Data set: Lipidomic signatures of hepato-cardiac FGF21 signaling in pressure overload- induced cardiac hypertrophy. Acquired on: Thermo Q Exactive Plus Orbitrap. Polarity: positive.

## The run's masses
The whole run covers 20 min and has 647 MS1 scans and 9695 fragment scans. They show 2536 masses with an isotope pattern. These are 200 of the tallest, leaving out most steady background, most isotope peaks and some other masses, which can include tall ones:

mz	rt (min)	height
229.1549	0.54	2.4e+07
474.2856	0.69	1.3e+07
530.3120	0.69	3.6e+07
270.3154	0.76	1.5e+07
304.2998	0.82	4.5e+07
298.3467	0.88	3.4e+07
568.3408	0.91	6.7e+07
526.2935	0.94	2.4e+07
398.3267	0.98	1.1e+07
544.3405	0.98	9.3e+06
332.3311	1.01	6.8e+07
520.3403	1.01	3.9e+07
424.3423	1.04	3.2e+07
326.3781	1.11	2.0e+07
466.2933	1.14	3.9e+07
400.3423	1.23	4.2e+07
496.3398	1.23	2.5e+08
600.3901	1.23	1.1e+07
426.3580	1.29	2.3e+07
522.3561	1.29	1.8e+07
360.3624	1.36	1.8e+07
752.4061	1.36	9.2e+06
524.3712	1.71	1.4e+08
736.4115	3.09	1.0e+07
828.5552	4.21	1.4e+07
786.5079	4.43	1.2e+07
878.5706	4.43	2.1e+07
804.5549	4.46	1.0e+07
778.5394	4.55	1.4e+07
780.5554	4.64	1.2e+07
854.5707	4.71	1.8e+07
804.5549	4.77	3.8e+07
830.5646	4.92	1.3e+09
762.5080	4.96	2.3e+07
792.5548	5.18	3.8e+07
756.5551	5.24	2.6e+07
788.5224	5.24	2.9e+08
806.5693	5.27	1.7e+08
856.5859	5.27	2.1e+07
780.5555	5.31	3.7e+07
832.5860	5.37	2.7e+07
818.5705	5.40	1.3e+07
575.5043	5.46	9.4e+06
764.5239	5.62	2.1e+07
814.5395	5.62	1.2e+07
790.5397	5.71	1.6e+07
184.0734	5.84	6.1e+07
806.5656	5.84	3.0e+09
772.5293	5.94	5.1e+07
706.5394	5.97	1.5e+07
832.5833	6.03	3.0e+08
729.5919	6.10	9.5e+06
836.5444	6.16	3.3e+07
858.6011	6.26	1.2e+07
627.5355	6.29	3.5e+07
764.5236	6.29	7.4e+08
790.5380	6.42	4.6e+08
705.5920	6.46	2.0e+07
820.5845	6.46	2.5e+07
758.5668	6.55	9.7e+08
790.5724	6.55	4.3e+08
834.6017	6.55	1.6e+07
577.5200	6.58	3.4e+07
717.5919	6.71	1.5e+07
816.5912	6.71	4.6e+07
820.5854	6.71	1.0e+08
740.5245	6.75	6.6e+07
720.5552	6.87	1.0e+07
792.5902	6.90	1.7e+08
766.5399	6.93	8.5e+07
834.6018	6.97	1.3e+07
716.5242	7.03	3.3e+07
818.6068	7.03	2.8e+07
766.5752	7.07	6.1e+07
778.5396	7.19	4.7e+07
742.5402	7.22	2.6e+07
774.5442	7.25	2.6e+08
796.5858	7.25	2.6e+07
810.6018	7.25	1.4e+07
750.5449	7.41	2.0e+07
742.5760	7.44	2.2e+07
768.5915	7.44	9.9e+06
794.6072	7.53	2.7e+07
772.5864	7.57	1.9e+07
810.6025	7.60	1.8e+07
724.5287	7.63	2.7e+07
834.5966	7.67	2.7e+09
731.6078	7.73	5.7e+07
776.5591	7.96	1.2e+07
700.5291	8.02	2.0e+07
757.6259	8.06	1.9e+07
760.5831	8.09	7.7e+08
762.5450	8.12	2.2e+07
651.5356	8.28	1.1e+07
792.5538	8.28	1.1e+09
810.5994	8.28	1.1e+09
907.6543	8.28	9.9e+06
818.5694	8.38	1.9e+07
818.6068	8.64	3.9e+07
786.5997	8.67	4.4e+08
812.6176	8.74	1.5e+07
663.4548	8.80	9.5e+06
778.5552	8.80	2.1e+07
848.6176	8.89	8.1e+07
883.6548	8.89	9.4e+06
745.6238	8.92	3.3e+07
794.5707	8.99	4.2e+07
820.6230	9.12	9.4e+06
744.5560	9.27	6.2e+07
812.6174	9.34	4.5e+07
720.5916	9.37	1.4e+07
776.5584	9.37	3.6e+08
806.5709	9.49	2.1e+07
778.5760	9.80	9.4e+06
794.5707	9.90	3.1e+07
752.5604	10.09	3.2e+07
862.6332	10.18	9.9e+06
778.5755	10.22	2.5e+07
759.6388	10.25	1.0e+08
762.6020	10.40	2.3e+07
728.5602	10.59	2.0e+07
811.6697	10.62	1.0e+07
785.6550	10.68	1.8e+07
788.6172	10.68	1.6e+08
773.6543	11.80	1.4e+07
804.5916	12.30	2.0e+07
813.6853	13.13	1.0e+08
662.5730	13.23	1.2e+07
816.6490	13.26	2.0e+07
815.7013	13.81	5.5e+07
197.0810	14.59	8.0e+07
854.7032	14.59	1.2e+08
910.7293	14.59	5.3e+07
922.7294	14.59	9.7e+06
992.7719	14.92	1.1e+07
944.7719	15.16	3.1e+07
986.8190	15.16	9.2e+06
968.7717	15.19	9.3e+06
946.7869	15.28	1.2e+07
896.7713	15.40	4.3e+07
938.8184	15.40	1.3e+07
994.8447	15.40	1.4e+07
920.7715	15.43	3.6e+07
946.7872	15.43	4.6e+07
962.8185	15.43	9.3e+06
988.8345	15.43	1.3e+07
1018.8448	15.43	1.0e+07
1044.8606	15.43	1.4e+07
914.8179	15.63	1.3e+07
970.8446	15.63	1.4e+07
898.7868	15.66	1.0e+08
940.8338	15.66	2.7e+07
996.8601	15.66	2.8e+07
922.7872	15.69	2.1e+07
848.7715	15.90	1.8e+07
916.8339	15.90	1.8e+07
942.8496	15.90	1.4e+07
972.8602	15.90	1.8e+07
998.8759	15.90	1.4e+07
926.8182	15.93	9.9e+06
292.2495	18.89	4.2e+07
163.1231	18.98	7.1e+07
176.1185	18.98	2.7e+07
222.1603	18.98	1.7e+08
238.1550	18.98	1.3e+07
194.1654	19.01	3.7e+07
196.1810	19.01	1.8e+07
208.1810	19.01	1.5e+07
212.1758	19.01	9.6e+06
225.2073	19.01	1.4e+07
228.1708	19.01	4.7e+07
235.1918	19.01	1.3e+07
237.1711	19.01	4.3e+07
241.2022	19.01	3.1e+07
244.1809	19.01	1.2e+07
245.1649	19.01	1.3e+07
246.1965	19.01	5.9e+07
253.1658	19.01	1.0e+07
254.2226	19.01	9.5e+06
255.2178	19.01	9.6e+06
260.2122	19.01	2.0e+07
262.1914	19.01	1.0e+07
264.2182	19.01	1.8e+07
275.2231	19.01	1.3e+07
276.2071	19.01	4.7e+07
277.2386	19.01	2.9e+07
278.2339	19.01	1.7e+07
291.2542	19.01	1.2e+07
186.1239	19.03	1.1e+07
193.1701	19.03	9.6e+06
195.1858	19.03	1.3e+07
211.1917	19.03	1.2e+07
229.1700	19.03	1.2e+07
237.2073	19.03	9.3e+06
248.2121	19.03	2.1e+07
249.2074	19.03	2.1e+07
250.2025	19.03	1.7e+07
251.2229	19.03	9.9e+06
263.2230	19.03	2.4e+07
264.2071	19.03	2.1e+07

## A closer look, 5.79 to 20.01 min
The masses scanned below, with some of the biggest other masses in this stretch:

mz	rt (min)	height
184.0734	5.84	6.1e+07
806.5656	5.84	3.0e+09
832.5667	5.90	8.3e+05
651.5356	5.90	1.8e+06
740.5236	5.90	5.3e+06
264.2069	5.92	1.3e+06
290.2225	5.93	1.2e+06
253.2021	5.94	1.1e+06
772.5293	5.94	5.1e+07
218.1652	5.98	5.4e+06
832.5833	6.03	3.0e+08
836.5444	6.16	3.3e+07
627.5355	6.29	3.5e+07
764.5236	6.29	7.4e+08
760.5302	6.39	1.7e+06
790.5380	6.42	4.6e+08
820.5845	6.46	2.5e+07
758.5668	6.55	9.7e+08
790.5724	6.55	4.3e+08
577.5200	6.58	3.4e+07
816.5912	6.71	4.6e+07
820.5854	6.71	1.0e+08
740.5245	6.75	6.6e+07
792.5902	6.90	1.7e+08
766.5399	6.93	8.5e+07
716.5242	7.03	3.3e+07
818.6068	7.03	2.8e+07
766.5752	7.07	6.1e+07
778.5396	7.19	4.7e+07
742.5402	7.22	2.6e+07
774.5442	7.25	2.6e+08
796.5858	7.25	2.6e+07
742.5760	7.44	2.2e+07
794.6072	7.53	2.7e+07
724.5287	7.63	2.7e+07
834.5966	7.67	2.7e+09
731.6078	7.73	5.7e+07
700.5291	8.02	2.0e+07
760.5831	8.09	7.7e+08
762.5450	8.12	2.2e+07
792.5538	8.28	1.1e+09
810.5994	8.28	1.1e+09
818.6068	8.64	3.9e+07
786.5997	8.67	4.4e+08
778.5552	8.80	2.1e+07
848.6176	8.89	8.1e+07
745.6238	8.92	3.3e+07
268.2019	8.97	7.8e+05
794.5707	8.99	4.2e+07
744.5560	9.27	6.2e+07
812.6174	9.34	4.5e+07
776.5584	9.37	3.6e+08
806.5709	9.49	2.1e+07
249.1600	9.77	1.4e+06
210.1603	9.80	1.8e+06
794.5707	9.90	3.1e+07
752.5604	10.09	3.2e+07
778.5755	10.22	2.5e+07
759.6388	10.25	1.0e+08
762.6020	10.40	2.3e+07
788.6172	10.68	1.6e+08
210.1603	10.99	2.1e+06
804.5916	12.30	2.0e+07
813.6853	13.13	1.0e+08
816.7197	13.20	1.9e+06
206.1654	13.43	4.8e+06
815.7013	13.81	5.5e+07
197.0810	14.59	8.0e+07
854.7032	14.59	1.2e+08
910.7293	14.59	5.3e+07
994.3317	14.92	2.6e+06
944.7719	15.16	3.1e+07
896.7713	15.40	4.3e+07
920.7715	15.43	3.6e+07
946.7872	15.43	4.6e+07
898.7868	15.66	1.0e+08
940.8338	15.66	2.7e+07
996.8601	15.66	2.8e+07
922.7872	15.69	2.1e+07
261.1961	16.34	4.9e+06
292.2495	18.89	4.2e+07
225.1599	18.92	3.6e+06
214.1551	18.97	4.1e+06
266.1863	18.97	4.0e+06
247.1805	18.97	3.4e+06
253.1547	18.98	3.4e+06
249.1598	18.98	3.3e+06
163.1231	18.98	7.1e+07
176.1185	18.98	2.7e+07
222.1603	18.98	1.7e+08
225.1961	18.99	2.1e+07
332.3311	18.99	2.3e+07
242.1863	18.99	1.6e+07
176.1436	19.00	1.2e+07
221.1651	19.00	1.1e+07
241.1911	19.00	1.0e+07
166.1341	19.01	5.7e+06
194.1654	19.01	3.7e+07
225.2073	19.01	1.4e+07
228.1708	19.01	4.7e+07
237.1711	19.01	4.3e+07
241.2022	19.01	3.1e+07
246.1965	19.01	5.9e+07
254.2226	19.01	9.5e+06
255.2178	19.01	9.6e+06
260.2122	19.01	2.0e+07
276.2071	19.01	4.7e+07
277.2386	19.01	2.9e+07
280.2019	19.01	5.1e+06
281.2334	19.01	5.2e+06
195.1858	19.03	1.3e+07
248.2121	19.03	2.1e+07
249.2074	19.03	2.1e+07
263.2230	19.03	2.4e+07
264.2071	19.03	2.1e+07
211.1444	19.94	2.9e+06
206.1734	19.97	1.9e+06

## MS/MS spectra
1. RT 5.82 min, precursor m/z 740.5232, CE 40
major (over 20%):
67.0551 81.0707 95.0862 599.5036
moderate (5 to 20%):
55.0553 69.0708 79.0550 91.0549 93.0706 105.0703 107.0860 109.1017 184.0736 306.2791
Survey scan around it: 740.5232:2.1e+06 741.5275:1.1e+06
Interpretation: Ion formula C41H75NO8P+; adduct and structure open. Class: Glycerophospholipids.
Peak formulas, by exact mass:
- 184.0736 C5H15NO4P+
- 109.1017 C8H13+
- 107.0860 C8H11+
- 105.0703 C8H9+
- 95.0862 C7H11+
- 93.0706 C7H9+
- 91.0549 C7H7+
- 81.0707 C6H9+
- 79.0550 C6H7+
- 69.0708 C5H9+
- 67.0551 C5H7+
- 55.0553 C4H7+

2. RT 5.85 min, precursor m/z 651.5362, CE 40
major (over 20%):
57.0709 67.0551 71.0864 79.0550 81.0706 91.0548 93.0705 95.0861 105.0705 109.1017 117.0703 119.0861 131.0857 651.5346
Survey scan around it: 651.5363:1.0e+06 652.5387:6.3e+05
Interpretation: Best ion formula, uncertain: C43H71O4+.
Peak formulas, by exact mass:
- 651.5346 precursor
- 131.0857 C10H11+
- 119.0861 C9H11+
- 117.0703 C9H9+
- 109.1017 C8H13+
- 105.0705 C8H9+
- 95.0861 C7H11+
- 93.0705 C7H9+
- 91.0548 C7H7+
- 81.0706 C6H9+
- 79.0550 C6H7+
- 71.0864 C5H11+
- 67.0551 C5H7+
- 57.0709 C4H9+

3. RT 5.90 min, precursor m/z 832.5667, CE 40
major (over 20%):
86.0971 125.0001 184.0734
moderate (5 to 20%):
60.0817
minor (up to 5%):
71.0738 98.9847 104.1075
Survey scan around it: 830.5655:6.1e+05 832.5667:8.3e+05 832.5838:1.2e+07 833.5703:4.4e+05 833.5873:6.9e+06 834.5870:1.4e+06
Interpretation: Best ion formula, uncertain: C44H83NO11P+. Class: Glycerophospholipids. The spectrum may be mixed.
Peak formulas, by exact mass:
- 184.0734 C5H15NO4P+
- 125.0001 C2H6O4P+
- 98.9847 H4O4P+
- 86.0971 C5H12N+
- 60.0817 C3H10N+

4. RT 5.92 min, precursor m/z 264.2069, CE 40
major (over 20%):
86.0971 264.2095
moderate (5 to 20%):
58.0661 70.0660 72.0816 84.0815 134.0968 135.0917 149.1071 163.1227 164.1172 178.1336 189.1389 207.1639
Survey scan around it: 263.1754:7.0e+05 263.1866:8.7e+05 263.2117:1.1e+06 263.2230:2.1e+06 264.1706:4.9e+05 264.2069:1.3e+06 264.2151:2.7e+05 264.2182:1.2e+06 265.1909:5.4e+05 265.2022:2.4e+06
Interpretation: Fragments with one fitting formula: 86.0971 C5H12N+, 84.0815 C5H10N+, 72.0816 C4H10N+, 70.0660 C4H8N+, 58.0661 C3H8N+. Possible markers: 86.0971 (leucine or isoleucine immonium), 84.0815 (lysine or pipecolate immonium), 70.0660 (proline immonium). No formula scored well. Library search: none. The spectrum may be mixed.

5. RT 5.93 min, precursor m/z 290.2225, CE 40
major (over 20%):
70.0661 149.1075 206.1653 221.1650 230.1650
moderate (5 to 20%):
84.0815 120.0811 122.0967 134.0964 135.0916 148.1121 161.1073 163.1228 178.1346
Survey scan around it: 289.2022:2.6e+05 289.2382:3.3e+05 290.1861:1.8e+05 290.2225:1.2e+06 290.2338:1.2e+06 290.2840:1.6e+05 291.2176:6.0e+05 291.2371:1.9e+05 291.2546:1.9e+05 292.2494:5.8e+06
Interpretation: Fragments with one fitting formula: 149.1075 C9H13N2+, 84.0815 C5H10N+, 70.0661 C4H8N+. Possible markers: 70.0661 (proline immonium). Candidate ion formulas, none certain: C17H28N3O+, score 0.16. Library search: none. The spectrum may be mixed.

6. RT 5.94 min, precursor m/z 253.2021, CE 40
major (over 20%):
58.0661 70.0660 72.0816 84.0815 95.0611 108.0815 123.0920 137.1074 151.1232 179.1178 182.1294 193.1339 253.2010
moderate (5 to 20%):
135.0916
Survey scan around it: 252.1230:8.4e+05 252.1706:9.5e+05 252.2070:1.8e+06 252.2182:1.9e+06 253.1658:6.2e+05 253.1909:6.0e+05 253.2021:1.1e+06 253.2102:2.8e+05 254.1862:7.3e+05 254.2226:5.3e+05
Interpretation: Fragments with one fitting formula: 151.1232 C9H15N2+, 137.1074 C8H13N2+, 123.0920 C7H11N2+, 108.0815 C7H10N+, 95.0611 C5H7N2+, 84.0815 C5H10N+, 72.0816 C4H10N+, 70.0660 C4H8N+, 58.0661 C3H8N+. Possible markers: 84.0815 (lysine or pipecolate immonium), 70.0660 (proline immonium). Candidate ion formulas, none certain: C13H25N4O+, score 0.22. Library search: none. The spectrum may be mixed.

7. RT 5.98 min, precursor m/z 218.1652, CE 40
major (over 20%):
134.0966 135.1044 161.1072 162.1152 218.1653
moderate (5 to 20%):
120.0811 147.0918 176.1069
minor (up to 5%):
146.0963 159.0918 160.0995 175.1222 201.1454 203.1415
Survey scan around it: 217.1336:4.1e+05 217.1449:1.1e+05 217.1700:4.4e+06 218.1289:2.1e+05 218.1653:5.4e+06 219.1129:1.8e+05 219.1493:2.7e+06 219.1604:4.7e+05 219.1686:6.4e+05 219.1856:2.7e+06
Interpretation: Best ion formula, uncertain: C13H20N3+.
Peak formulas, by exact mass:
- 218.1653 precursor
- 162.1152 C10H14N2+•
- 161.1072 C10H13N2+
- 147.0918 C9H11N2+

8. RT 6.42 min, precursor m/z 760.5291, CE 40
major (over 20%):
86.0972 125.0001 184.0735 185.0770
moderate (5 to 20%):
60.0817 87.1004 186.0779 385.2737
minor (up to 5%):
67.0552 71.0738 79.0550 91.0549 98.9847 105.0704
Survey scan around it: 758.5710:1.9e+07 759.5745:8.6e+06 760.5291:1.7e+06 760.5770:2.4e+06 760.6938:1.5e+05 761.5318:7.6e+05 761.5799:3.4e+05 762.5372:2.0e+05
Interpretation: Fragments with one fitting formula: 86.0972 C5H12N+, 60.0817 C3H10N+. No formula scored well. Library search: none. The spectrum may be mixed.

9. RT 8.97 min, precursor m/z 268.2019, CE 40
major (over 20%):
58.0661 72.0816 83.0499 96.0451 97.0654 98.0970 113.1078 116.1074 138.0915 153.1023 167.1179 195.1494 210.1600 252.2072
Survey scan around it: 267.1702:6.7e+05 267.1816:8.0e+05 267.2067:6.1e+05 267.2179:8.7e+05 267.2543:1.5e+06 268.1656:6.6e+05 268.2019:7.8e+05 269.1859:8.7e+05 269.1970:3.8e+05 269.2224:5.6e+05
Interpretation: Fragments with one fitting formula: 116.1074 C6H14NO+, 113.1078 C6H13N2+, 98.0970 C6H12N+, 97.0654 C6H9O+, 96.0451 C5H6NO+, 83.0499 C5H7O+, 72.0816 C4H10N+, 58.0661 C3H8N+. Candidate ion formulas, none certain: C14H26N3O2+, score 0.27. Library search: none. The spectrum may be mixed.

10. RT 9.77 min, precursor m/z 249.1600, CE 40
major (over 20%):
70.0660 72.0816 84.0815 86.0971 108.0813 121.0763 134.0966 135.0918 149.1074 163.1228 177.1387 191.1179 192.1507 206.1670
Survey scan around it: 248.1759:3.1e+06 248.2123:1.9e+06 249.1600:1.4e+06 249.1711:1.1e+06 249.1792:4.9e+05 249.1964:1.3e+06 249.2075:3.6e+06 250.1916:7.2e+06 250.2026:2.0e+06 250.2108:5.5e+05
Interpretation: Fragments with one fitting formula: 121.0763 C7H9N2+, 108.0813 C7H10N+, 86.0971 C5H12N+, 84.0815 C5H10N+, 72.0816 C4H10N+, 70.0660 C4H8N+. Possible markers: 86.0971 (leucine or isoleucine immonium), 84.0815 (lysine or pipecolate immonium), 70.0660 (proline immonium). No formula scored well. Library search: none. The spectrum may be mixed.

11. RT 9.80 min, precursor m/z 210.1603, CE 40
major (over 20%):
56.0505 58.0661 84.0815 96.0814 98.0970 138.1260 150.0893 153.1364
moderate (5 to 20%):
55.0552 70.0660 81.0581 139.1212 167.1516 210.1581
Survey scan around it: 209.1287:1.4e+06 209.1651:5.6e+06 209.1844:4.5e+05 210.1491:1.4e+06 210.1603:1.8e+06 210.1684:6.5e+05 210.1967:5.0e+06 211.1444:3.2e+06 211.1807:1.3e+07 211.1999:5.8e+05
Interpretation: Ion formula C11H20N3O+; adduct and structure open. Another ion of the same compound would help confirm this. The spectrum may be mixed.
Peak formulas, by exact mass:
- 98.0970 C6H12N+
- 96.0814 C6H10N+
- 84.0815 C5H10N+
- 70.0660 C4H8N+
- 58.0661 C3H8N+
- 56.0505 C3H6N+
- 55.0552 C4H7+

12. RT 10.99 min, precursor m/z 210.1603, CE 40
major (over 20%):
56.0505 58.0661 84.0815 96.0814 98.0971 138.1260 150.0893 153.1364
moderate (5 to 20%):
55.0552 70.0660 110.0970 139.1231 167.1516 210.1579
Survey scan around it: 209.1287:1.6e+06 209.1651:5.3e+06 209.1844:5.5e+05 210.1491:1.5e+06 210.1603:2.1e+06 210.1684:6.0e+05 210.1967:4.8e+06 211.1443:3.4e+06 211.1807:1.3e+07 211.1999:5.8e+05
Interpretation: Ion formula C11H20N3O+; adduct and structure open. Another ion of the same compound would help confirm this. The spectrum may be mixed.
Peak formulas, by exact mass:
- 139.1231 C8H15N2+
- 110.0970 C7H12N+
- 98.0971 C6H12N+
- 96.0814 C6H10N+
- 84.0815 C5H10N+
- 70.0660 C4H8N+
- 58.0661 C3H8N+
- 56.0505 C3H6N+
- 55.0552 C4H7+

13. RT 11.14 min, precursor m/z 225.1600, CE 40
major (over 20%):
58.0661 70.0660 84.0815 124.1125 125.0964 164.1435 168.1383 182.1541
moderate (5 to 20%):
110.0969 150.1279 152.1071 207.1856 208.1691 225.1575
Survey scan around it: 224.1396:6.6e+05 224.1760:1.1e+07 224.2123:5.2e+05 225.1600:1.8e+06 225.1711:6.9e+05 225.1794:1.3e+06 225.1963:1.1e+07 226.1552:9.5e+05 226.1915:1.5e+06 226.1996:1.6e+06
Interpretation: Best ion formula, uncertain: C12H21N2O2+. Another ion of the same compound would help confirm this. The spectrum may be mixed.
Peak formulas, by exact mass:
- 182.1541 C11H20NO+
- 168.1383 C10H18NO+
- 164.1435 C11H18N+
- 152.1071 C9H14NO+
- 150.1279 C10H16N+
- 125.0964 C8H13O+
- 124.1125 C8H14N+
- 110.0969 C7H12N+
- 84.0815 C5H10N+
- 70.0660 C4H8N+
- 58.0661 C3H8N+

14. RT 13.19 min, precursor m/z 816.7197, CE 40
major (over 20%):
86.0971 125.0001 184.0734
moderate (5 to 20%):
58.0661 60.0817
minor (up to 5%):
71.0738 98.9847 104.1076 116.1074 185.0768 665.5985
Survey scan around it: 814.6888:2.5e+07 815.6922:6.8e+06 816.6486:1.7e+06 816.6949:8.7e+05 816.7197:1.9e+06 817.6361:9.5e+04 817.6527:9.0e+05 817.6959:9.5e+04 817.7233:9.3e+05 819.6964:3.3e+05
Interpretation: Fragments with one fitting formula: 86.0971 C5H12N+, 60.0817 C3H10N+, 58.0661 C3H8N+. No formula scored well. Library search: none. The spectrum may be mixed.

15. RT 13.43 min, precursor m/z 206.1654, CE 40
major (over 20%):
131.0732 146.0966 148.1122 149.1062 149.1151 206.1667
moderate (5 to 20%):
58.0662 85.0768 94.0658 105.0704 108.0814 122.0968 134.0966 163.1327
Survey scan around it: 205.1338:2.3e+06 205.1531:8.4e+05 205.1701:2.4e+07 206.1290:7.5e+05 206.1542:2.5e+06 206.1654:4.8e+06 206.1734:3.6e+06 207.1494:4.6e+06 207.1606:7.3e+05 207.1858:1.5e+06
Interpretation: Fragments with one fitting formula: 148.1122 C10H14N+, 146.0966 C10H12N+, 108.0814 C7H10N+, 105.0704 C8H9+, 94.0658 C6H8N+, 85.0768 C4H9N2+. No formula scored well. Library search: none. The spectrum may be mixed.

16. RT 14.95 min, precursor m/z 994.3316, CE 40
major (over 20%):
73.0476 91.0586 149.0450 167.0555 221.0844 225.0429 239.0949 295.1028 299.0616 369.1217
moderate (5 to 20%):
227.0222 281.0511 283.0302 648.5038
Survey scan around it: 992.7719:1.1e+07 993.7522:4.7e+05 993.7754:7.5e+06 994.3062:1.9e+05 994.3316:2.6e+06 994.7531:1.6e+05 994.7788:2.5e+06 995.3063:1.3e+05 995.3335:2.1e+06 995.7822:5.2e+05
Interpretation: No formula scored well. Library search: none. The spectrum may be mixed.

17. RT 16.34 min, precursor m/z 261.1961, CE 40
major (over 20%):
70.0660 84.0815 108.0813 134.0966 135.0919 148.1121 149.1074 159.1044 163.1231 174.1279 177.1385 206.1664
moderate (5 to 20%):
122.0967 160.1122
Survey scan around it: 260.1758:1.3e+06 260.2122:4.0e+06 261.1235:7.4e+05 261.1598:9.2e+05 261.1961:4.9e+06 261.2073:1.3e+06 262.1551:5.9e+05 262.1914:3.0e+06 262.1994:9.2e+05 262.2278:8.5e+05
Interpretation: Best ion formula, uncertain: C16H25N2O+. Another ion of the same compound would help confirm this.
Peak formulas, by exact mass:
- 174.1279 C12H16N+
- 163.1231 C10H15N2+
- 160.1122 C11H14N+
- 159.1044 C11H13N+•
- 149.1074 C9H13N2+
- 148.1121 C10H14N+
- 108.0813 C7H10N+
- 84.0815 C5H10N+
- 70.0660 C4H8N+

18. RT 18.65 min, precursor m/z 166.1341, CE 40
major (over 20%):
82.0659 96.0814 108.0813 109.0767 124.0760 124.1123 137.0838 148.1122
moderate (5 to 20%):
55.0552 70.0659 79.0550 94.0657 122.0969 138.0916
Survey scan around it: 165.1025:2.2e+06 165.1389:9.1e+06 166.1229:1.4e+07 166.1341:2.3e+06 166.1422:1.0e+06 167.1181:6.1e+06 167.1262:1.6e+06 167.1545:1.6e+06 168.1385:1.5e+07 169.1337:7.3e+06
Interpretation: Ion C9H16N3+, likely [M+H]+ of C9H15N3; structure open. The spectrum may be mixed.
Peak formulas, by exact mass:
- 124.1123 C8H14N+
- 109.0767 C6H9N2+
- 108.0813 C7H10N+
- 96.0814 C6H10N+
- 94.0657 C6H8N+
- 82.0659 C5H8N+
- 79.0550 C6H7+
- 70.0659 C4H8N+
- 55.0552 C4H7+

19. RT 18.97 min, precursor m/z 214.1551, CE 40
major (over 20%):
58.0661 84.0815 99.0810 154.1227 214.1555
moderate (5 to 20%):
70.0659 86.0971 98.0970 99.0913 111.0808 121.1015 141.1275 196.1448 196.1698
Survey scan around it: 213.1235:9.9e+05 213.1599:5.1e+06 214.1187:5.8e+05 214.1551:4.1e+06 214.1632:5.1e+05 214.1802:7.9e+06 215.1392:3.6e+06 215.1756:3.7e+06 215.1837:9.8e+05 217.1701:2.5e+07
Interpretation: Best ion formula, uncertain: C10H20N3O2+. The spectrum may be mixed.
Peak formulas, by exact mass:
- 214.1555 precursor
- 196.1448 C10H18N3O+
- 154.1227 C9H16NO+
- 141.1275 C9H17O+
- 121.1015 C9H13+
- 111.0808 C7H11O+
- 99.0913 C5H11N2+
- 99.0810 C6H11O+
- 98.0970 C6H12N+
- 86.0971 C5H12N+
- 84.0815 C5H10N+
- 70.0659 C4H8N+
- 58.0661 C3H8N+

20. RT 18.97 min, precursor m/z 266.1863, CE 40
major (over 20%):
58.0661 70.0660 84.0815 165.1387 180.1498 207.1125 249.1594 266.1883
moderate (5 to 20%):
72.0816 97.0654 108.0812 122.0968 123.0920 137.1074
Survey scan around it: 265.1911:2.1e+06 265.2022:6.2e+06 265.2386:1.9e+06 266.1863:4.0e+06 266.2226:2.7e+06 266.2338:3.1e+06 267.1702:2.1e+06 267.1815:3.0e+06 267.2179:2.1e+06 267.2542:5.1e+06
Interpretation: Losses from the precursor: C3H9N to 207.1125. Candidate ion formulas, none certain: C14H24N3O2+, score 0.92. The first would be C14H23N3O2 as [M+H]+. If C14H24N3O2+: assigned product ions: 180.1498 C10H18N3+, 165.1387 C10H17N2+, 137.1074 C8H13N2+, 123.0920 C7H11N2+, 108.0812 C7H10N+, 97.0654 C6H9O+, 84.0815 C5H10N+, 72.0816 C4H10N+, 70.0660 C4H8N+, 58.0661 C3H8N+. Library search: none. The spectrum may be mixed.

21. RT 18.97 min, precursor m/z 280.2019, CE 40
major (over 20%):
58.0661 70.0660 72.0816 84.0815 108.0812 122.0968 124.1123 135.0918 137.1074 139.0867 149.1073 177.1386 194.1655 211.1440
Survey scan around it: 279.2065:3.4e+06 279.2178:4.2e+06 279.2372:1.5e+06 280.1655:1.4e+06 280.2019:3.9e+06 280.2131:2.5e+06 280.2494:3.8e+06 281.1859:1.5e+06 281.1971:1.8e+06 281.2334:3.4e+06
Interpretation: Fragments with one fitting formula: 137.1074 C8H13N2+, 124.1123 C8H14N+, 108.0812 C7H10N+, 84.0815 C5H10N+, 72.0816 C4H10N+, 70.0660 C4H8N+, 58.0661 C3H8N+. Possible markers: 84.0815 (lysine or pipecolate immonium), 70.0660 (proline immonium). No formula scored well. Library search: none. The spectrum may be mixed.

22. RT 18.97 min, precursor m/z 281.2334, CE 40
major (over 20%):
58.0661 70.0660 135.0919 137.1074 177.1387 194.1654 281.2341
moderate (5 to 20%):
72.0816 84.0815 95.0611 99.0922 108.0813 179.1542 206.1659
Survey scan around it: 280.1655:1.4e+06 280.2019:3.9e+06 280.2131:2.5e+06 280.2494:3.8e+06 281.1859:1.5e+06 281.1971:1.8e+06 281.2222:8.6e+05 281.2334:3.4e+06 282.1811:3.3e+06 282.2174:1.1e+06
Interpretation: Fragments with one fitting formula: 137.1074 C8H13N2+, 108.0813 C7H10N+, 99.0922 C5H11N2+, 95.0611 C5H7N2+, 84.0815 C5H10N+, 72.0816 C4H10N+, 70.0660 C4H8N+, 58.0661 C3H8N+. Possible markers: 70.0660 (proline immonium). No formula scored well. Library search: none. The spectrum may be mixed.

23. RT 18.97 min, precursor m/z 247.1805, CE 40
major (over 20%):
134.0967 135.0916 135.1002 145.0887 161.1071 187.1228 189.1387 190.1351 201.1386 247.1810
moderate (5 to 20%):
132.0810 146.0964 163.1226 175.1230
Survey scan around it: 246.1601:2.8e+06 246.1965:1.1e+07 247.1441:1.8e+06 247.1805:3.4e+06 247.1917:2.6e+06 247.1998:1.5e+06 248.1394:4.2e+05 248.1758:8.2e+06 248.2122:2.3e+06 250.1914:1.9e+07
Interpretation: Best ion formula, uncertain: C15H23N2O+. Another ion of the same compound would help confirm this. The spectrum may be mixed.
Peak formulas, by exact mass:
- 247.1810 precursor
- 189.1387 C12H17N2+
- 175.1230 C11H15N2+
- 146.0964 C10H12N+
- 145.0887 C10H11N+•
- 132.0810 C9H10N+

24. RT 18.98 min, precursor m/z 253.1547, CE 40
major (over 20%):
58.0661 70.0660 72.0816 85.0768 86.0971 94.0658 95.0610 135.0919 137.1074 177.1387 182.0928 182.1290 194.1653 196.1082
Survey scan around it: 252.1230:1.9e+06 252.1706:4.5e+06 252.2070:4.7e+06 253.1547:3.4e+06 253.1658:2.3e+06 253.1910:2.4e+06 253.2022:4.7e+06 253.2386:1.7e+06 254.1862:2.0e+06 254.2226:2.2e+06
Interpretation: Fragments with one fitting formula: 95.0610 C5H7N2+, 94.0658 C6H8N+, 86.0971 C5H12N+, 85.0768 C4H9N2+, 72.0816 C4H10N+, 70.0660 C4H8N+, 58.0661 C3H8N+. Possible markers: 86.0971 (leucine or isoleucine immonium), 70.0660 (proline immonium). No formula scored well. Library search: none. The spectrum may be mixed.

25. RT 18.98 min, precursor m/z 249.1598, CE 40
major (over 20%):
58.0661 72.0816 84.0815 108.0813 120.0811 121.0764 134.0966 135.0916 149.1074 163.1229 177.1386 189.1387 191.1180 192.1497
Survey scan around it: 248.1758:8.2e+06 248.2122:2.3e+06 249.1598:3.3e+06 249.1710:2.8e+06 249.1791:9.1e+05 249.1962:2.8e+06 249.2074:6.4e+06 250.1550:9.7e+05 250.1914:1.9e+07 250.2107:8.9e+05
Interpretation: Fragments with one fitting formula: 121.0764 C7H9N2+, 108.0813 C7H10N+, 84.0815 C5H10N+, 72.0816 C4H10N+, 58.0661 C3H8N+. Possible markers: 84.0815 (lysine or pipecolate immonium). No formula scored well. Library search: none. The spectrum may be mixed.

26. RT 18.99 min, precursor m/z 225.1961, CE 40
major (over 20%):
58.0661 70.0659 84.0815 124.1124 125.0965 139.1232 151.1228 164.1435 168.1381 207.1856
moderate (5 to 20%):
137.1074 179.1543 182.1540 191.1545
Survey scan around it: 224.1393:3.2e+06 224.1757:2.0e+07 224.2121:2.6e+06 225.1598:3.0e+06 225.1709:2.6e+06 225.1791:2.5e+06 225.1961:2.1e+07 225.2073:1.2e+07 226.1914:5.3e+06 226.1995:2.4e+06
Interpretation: Best ion formula, uncertain: C13H25N2O+. This spectrum alone may not be enough to confirm it. The spectrum may be mixed.
Peak formulas, by exact mass:
- 191.1545 C12H19N2+
- 182.1540 C11H20NO+
- 179.1543 C11H19N2+
- 164.1435 C11H18N+
- 151.1228 C9H15N2+
- 139.1232 C8H15N2+
- 137.1074 C8H13N2+
- 125.0965 C8H13O+
- 124.1124 C8H14N+
- 84.0815 C5H10N+
- 70.0659 C4H8N+
- 58.0661 C3H8N+

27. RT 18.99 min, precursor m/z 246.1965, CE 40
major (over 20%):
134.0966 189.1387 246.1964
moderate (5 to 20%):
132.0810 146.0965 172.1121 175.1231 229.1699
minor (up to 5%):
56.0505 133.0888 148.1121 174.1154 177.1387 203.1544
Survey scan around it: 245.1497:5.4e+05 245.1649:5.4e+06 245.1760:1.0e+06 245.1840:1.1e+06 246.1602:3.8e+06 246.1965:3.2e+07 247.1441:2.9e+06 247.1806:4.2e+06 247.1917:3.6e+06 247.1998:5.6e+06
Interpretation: Best ion formula, uncertain: C15H24N3+.
Peak formulas, by exact mass:
- 246.1964 precursor
- 203.1544 C13H19N2+
- 189.1387 C12H17N2+
- 177.1387 C11H17N2+
- 175.1231 C11H15N2+
- 172.1121 C12H14N+
- 148.1121 C10H14N+
- 146.0965 C10H12N+
- 132.0810 C9H10N+
- 56.0505 C3H6N+

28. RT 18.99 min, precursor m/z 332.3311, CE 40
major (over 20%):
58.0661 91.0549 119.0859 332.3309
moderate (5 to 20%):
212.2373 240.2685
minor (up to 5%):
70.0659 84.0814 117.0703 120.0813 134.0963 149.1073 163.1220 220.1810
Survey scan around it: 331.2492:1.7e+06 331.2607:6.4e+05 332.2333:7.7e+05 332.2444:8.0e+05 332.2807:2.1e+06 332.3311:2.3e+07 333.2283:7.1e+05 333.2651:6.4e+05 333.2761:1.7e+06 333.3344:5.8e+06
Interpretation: Candidate ion formulas, none certain: C23H42N+, score 0.81. If C23H42N+: assigned ions: 119.0859 C9H11+, 117.0703 C9H9+, 91.0549 C7H7+, 58.0661 C3H8N+. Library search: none.

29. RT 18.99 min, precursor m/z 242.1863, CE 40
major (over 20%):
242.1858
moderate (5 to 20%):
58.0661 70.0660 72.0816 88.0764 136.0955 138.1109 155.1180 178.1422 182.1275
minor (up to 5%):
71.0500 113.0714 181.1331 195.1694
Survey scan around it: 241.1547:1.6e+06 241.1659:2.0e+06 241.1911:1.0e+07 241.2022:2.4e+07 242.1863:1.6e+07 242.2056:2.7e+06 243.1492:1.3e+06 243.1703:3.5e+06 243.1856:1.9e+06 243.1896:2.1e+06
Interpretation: Candidate ion formulas, none certain: C12H24N3O2+, score 0.86. The first would be C12H23N3O2 as [M+H]+. If C12H24N3O2+: fragment formulas: 155.1180 C8H15N2O+, 113.0714 C5H9N2O+, 88.0764 C4H10NO+, 72.0816 C4H10N+, 71.0500 C4H7O+, 70.0660 C4H8N+, 58.0661 C3H8N+. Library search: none.

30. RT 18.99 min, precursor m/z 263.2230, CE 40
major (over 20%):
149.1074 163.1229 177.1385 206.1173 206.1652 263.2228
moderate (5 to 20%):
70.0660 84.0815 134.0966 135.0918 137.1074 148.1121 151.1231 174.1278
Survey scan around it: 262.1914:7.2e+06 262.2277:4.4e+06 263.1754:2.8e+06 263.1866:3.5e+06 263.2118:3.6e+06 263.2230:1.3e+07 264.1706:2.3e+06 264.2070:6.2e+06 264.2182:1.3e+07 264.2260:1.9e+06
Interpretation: Elutes with scan 27, and the two masses fit one molecule, C15H23N3, as [M+H]+ there and [M+NH4]+ here. Going by this scan only: Fragments with one fitting formula: 137.1074 C8H13N2+, 84.0815 C5H10N+, 70.0660 C4H8N+. Possible markers: 84.0815 (lysine or pipecolate immonium), 70.0660 (proline immonium). No formula scored well. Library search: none.

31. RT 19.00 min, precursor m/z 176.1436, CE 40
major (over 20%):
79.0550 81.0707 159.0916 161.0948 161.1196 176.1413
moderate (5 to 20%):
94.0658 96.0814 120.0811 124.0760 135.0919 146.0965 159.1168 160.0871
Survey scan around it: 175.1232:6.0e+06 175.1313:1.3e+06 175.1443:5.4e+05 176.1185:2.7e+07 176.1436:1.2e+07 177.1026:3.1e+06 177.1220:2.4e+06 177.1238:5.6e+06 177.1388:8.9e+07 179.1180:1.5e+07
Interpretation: Ion formula C12H18N+; adduct and structure open. A better scan would help confirm this. The spectrum may be mixed.

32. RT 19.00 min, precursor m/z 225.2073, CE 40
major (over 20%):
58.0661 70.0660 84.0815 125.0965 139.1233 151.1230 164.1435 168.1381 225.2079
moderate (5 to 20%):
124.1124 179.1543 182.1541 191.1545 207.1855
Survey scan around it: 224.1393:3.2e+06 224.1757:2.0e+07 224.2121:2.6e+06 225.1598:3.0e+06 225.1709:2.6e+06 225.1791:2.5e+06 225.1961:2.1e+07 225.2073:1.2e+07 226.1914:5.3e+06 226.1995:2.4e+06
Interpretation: Best ion formula, uncertain: C12H25N4+. Another ion of the same compound would help confirm this. The spectrum may be mixed.
Peak formulas, by exact mass:
- 225.2079 precursor
- 179.1543 C11H19N2+
- 164.1435 C11H18N+
- 151.1230 C9H15N2+
- 139.1233 C8H15N2+
- 124.1124 C8H14N+
- 84.0815 C5H10N+
- 70.0660 C4H8N+
- 58.0661 C3H8N+

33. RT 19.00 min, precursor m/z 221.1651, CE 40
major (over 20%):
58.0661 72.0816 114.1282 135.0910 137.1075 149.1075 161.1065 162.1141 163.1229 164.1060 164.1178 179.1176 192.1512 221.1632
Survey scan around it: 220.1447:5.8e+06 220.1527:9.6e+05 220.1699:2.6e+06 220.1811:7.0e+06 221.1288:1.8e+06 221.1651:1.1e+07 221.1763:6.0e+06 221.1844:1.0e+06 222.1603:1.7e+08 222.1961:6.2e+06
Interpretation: Fragments with one fitting formula: 149.1075 C9H13N2+, 137.1075 C8H13N2+, 114.1282 C7H16N+, 72.0816 C4H10N+, 58.0661 C3H8N+. No formula scored well. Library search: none. The spectrum may be mixed.

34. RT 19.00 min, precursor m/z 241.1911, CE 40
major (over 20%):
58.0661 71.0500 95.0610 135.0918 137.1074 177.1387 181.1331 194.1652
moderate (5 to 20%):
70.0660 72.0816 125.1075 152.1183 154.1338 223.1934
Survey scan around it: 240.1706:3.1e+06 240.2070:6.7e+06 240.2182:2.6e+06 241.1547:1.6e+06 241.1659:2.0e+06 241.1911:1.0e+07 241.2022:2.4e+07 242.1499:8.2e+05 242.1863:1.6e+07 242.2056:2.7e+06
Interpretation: Best ion formula, uncertain: C13H25N2O2+. Another ion of the same compound would help confirm this. The spectrum may be mixed.
Peak formulas, by exact mass:
- 177.1387 C11H17N2+
- 137.1074 C8H13N2+
- 125.1075 C7H13N2+
- 95.0610 C5H7N2+
- 72.0816 C4H10N+
- 71.0500 C4H7O+
- 70.0660 C4H8N+
- 58.0661 C3H8N+

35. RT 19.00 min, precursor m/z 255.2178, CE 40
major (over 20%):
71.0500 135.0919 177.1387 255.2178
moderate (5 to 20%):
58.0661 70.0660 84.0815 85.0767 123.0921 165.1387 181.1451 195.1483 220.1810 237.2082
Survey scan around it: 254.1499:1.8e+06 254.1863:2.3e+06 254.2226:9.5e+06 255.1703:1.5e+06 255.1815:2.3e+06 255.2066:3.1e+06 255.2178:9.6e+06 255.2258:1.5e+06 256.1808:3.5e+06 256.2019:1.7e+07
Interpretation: Best ion formula, uncertain: C13H27N4O+. Another ion of the same compound would help confirm this. The spectrum may be mixed.
Peak formulas, by exact mass:
- 255.2178 precursor
- 237.2082 C13H25N4+
- 181.1451 C9H17N4+
- 177.1387 C11H17N2+
- 165.1387 C10H17N2+
- 123.0921 C7H11N2+
- 85.0767 C4H9N2+
- 84.0815 C5H10N+
- 71.0500 C4H7O+
- 70.0660 C4H8N+
- 58.0661 C3H8N+

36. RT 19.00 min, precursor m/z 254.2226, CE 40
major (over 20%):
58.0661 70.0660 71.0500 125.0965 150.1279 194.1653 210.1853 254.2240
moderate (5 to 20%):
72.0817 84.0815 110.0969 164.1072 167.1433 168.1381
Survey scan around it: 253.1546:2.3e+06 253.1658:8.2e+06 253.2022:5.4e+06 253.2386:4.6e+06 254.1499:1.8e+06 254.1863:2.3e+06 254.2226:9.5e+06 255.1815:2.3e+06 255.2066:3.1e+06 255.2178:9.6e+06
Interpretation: Fragments with one fitting formula: 150.1279 C10H16N+, 125.0965 C8H13O+, 110.0969 C7H12N+, 84.0815 C5H10N+, 72.0817 C4H10N+, 71.0500 C4H7O+, 70.0660 C4H8N+, 58.0661 C3H8N+. Possible markers: 84.0815 (lysine or pipecolate immonium), 70.0660 (proline immonium). No formula scored well. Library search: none.

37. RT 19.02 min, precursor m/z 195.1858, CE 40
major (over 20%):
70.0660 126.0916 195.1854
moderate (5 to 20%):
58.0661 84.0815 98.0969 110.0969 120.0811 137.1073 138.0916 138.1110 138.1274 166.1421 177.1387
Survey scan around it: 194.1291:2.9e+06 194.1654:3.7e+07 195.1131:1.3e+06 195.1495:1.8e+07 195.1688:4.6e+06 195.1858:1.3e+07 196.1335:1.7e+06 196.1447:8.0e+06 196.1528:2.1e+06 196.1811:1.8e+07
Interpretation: Best ion formula, uncertain: C12H23N2+. This spectrum alone may not be enough to confirm it. The spectrum may be mixed.

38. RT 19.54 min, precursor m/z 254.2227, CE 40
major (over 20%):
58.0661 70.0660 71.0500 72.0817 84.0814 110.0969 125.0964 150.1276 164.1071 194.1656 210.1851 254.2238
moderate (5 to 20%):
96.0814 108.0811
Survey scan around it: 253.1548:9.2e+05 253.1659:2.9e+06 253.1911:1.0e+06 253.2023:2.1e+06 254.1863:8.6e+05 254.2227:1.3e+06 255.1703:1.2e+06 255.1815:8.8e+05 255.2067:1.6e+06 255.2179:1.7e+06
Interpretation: Fragments with one fitting formula: 110.0969 C7H12N+, 108.0811 C7H10N+, 96.0814 C6H10N+, 84.0814 C5H10N+, 72.0817 C4H10N+, 71.0500 C4H7O+, 70.0660 C4H8N+. Possible markers: 84.0814 (lysine or pipecolate immonium), 70.0660 (proline immonium). No formula scored well. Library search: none. The spectrum may be mixed.

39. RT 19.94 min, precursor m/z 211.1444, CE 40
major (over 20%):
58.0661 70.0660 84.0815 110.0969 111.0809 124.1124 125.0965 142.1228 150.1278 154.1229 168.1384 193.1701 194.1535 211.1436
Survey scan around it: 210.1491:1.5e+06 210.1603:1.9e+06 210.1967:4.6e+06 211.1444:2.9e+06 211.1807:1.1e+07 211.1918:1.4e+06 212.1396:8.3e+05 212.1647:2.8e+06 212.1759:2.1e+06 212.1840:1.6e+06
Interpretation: Best ion formula, uncertain: C11H19N2O2+. The spectrum may be mixed.
Peak formulas, by exact mass:
- 211.1436 precursor
- 168.1384 C10H18NO+
- 154.1229 C9H16NO+
- 150.1278 C10H16N+
- 142.1228 C8H16NO+
- 125.0965 C8H13O+
- 124.1124 C8H14N+
- 111.0809 C7H11O+
- 110.0969 C7H12N+
- 84.0815 C5H10N+
- 70.0660 C4H8N+
- 58.0661 C3H8N+

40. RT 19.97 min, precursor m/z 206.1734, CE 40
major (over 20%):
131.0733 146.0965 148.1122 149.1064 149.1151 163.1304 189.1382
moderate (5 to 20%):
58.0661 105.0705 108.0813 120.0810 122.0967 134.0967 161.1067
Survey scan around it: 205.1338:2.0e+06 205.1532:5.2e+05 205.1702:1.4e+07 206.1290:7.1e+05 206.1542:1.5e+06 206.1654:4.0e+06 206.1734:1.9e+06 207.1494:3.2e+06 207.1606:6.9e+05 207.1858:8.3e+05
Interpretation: No formula scored well. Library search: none. The spectrum may be mixed.

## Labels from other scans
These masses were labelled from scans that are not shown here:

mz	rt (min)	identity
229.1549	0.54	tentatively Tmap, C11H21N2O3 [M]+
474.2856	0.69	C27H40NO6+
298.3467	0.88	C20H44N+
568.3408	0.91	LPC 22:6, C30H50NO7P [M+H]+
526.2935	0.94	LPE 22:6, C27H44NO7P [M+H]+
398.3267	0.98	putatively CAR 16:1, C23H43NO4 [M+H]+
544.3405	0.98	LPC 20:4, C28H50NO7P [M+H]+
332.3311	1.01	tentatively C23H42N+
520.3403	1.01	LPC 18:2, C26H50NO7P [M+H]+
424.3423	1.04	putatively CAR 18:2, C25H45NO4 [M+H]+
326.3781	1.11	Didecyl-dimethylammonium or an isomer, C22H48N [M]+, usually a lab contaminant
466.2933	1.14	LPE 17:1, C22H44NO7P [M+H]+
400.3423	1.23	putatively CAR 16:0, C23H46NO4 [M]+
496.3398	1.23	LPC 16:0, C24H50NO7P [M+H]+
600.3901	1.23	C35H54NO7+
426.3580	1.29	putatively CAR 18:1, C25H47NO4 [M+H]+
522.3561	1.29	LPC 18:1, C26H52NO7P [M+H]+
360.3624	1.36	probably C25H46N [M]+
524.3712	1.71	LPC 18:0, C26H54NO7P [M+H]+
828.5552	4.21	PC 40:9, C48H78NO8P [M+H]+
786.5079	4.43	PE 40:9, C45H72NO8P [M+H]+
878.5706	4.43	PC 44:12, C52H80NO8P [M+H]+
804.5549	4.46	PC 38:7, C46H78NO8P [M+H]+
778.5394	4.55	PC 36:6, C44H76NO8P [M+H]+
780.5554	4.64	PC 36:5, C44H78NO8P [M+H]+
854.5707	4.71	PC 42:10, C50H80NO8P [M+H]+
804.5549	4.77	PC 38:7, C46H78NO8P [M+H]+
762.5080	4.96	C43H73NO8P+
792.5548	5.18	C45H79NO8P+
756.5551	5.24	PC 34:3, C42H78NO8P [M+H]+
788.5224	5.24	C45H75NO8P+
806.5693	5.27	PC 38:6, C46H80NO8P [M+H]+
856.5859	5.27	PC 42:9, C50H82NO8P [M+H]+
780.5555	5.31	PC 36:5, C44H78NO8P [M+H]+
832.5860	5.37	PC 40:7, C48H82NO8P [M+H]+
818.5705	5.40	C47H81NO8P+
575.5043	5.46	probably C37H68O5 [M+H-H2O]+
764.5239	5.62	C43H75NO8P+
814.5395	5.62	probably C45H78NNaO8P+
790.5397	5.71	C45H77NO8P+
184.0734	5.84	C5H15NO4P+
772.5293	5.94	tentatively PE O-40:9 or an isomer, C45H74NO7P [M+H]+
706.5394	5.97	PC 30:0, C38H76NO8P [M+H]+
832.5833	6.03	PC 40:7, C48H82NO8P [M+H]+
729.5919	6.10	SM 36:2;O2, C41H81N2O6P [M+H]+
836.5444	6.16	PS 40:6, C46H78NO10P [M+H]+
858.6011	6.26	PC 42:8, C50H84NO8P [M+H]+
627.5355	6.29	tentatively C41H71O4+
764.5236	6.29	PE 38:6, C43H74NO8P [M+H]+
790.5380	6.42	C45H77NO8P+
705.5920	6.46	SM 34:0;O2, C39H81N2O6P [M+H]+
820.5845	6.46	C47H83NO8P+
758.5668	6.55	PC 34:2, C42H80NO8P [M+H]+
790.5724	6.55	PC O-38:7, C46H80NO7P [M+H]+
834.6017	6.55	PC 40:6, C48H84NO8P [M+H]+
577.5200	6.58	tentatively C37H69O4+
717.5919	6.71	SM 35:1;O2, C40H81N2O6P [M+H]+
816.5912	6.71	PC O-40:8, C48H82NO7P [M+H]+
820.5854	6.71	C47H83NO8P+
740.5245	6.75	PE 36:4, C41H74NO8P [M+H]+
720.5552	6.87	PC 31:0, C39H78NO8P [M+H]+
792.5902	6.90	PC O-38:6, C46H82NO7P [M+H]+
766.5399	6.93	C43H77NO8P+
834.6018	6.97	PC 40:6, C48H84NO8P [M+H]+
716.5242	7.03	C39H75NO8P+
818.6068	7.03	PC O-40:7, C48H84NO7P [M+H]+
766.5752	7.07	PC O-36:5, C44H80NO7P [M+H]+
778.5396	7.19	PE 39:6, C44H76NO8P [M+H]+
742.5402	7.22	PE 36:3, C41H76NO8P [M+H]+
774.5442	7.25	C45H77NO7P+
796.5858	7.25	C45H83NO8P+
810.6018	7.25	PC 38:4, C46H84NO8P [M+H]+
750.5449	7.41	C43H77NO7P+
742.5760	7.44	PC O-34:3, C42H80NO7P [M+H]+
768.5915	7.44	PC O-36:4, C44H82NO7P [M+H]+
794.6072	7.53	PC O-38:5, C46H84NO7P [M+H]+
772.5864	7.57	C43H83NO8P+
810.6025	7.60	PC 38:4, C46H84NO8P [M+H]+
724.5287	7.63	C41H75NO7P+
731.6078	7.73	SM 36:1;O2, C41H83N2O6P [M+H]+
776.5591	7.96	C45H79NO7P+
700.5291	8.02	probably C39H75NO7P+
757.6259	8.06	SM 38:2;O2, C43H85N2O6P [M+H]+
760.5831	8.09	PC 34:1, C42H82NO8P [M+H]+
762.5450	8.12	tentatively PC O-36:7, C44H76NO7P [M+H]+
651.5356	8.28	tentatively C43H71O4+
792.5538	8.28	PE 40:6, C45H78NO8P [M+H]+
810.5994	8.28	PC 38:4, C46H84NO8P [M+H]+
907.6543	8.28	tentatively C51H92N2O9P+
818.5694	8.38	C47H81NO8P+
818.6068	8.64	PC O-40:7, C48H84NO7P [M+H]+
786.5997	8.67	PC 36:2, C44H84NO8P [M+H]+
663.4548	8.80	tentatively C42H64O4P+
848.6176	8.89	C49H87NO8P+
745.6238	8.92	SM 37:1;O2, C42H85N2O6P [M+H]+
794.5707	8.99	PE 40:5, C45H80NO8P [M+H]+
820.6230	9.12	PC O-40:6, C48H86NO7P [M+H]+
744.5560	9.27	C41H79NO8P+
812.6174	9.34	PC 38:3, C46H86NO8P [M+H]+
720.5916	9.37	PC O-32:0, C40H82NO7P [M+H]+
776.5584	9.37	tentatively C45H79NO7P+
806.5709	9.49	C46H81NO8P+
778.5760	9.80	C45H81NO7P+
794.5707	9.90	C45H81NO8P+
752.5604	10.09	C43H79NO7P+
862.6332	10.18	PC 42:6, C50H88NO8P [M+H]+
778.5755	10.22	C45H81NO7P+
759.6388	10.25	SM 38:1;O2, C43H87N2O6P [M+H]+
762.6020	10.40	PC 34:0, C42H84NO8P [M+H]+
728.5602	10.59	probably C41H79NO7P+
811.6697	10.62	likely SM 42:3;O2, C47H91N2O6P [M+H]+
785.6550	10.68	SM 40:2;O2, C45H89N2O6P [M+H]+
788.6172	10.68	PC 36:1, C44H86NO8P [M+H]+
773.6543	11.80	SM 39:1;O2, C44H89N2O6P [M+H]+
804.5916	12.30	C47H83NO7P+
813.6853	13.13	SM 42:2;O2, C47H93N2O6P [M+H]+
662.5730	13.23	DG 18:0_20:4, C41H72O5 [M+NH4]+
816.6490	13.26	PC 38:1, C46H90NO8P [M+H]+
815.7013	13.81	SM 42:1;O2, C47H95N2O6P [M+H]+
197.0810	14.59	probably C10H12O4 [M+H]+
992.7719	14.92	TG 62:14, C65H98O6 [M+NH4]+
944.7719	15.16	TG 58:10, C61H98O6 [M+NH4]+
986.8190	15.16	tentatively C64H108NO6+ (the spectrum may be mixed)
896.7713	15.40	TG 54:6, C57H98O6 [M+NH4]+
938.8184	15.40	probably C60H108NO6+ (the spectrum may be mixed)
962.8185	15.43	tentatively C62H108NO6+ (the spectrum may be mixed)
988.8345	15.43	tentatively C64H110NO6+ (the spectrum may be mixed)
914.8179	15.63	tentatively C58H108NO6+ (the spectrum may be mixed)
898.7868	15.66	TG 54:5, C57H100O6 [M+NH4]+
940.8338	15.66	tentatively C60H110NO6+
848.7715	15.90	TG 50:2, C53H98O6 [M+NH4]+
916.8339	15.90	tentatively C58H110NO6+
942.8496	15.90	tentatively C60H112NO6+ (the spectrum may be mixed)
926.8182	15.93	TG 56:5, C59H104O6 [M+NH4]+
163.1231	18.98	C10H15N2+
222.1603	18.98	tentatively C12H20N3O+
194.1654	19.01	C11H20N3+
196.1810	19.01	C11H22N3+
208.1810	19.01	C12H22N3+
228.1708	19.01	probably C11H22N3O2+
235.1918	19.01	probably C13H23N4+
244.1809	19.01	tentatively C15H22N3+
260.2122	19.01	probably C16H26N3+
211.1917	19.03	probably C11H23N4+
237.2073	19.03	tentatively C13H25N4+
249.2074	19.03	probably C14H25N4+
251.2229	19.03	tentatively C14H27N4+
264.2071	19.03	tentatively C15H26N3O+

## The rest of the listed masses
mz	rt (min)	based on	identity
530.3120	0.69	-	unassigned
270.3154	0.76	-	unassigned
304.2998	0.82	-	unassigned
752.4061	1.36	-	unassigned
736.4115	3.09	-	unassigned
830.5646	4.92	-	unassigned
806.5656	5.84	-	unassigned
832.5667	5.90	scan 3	tentatively C44H83NO11P+ (the spectrum may be mixed)
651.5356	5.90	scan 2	tentatively C43H71O4+
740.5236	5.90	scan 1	C41H75NO8P+
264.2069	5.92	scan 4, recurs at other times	unassigned (perhaps background, or a peak's tail)
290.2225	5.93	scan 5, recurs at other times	unassigned (perhaps background, or a peak's tail)
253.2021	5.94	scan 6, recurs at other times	unassigned (perhaps background, or a peak's tail)
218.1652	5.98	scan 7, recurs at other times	tentatively C13H20N3+ (perhaps background, or a peak's tail)
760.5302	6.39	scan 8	unassigned
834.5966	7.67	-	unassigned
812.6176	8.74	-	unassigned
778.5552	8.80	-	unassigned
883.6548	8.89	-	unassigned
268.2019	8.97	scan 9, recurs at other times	unassigned (perhaps background, or a peak's tail)
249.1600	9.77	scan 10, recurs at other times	unassigned (perhaps background, or a peak's tail)
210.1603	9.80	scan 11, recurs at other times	probably C11H20N3O+ (the spectrum may be mixed) (perhaps background, or a peak's tail)
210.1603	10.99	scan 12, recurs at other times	probably C11H20N3O+ (the spectrum may be mixed) (perhaps background, or a peak's tail)
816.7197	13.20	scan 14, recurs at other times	unassigned (perhaps background, or a peak's tail)
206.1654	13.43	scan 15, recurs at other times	unassigned (perhaps background, or a peak's tail)
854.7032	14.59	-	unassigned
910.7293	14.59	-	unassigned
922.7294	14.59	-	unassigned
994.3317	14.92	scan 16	unassigned
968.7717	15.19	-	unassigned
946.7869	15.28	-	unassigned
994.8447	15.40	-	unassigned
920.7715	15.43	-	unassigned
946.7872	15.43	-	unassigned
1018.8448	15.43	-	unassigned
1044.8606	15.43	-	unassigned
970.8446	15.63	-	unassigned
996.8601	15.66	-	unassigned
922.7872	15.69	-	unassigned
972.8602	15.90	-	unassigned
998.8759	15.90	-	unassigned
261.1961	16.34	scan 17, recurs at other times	tentatively C16H25N2O+ (perhaps background, or a peak's tail)
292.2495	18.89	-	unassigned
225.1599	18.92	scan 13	tentatively C12H21N2O2+ (the spectrum may be mixed)
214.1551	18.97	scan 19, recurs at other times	tentatively C10H20N3O2+ (the spectrum may be mixed) (perhaps background, or a peak's tail)
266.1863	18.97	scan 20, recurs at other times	unassigned (perhaps background, or a peak's tail)
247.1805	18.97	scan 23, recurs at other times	tentatively C15H23N2O+ (the spectrum may be mixed) (perhaps background, or a peak's tail)
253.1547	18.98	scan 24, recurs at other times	unassigned (perhaps background, or a peak's tail)
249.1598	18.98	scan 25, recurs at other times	unassigned (perhaps background, or a peak's tail)
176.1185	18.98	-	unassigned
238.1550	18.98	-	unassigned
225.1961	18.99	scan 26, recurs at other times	tentatively C13H25N2O+ (the spectrum may be mixed) (perhaps background, or a peak's tail)
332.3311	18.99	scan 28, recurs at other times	unassigned (perhaps background, or a peak's tail)
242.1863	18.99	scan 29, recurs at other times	unassigned (perhaps background, or a peak's tail)
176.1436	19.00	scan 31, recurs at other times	probably C12H18N+ (the spectrum may be mixed) (perhaps background, or a peak's tail)
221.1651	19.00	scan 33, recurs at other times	unassigned (perhaps background, or a peak's tail)
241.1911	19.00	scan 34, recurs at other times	tentatively C13H25N2O2+ (the spectrum may be mixed) (perhaps background, or a peak's tail)
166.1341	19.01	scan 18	probably C9H15N3 [M+H]+ (the spectrum may be mixed)
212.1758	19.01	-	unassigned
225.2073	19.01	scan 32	tentatively C12H25N4+ (the spectrum may be mixed)
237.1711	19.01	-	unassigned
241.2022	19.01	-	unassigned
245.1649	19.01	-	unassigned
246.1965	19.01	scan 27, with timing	probably [M+H-H2O]+ of the molecule that gives 264.2071 (tentatively C15H25N3O)
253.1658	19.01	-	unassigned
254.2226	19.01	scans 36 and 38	unassigned
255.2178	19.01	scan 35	tentatively C13H27N4O+ (the spectrum may be mixed)
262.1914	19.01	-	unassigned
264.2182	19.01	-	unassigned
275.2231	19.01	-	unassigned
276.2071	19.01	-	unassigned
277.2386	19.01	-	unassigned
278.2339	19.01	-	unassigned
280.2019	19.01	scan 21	unassigned
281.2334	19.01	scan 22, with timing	probably [M+NH4]+ of the molecule that gives 264.2071 (tentatively C15H25N3O)
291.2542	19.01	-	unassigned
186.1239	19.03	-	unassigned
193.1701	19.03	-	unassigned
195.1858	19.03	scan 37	tentatively C12H23N2+ (the spectrum may be mixed)
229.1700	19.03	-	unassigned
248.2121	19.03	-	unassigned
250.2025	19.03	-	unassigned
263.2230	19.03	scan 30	unassigned
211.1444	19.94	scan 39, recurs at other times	tentatively C11H19N2O2+ (the spectrum may be mixed) (perhaps background, or a peak's tail)
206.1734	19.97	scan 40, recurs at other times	unassigned (perhaps background, or a peak's tail)

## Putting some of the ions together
- At 19.03 min, 3 masses probably come from one molecule, C15H25N3O: 264.2071 [M+H]+, 281.2334 [M+NH4]+ and 246.1965 [M+H-H2O]+.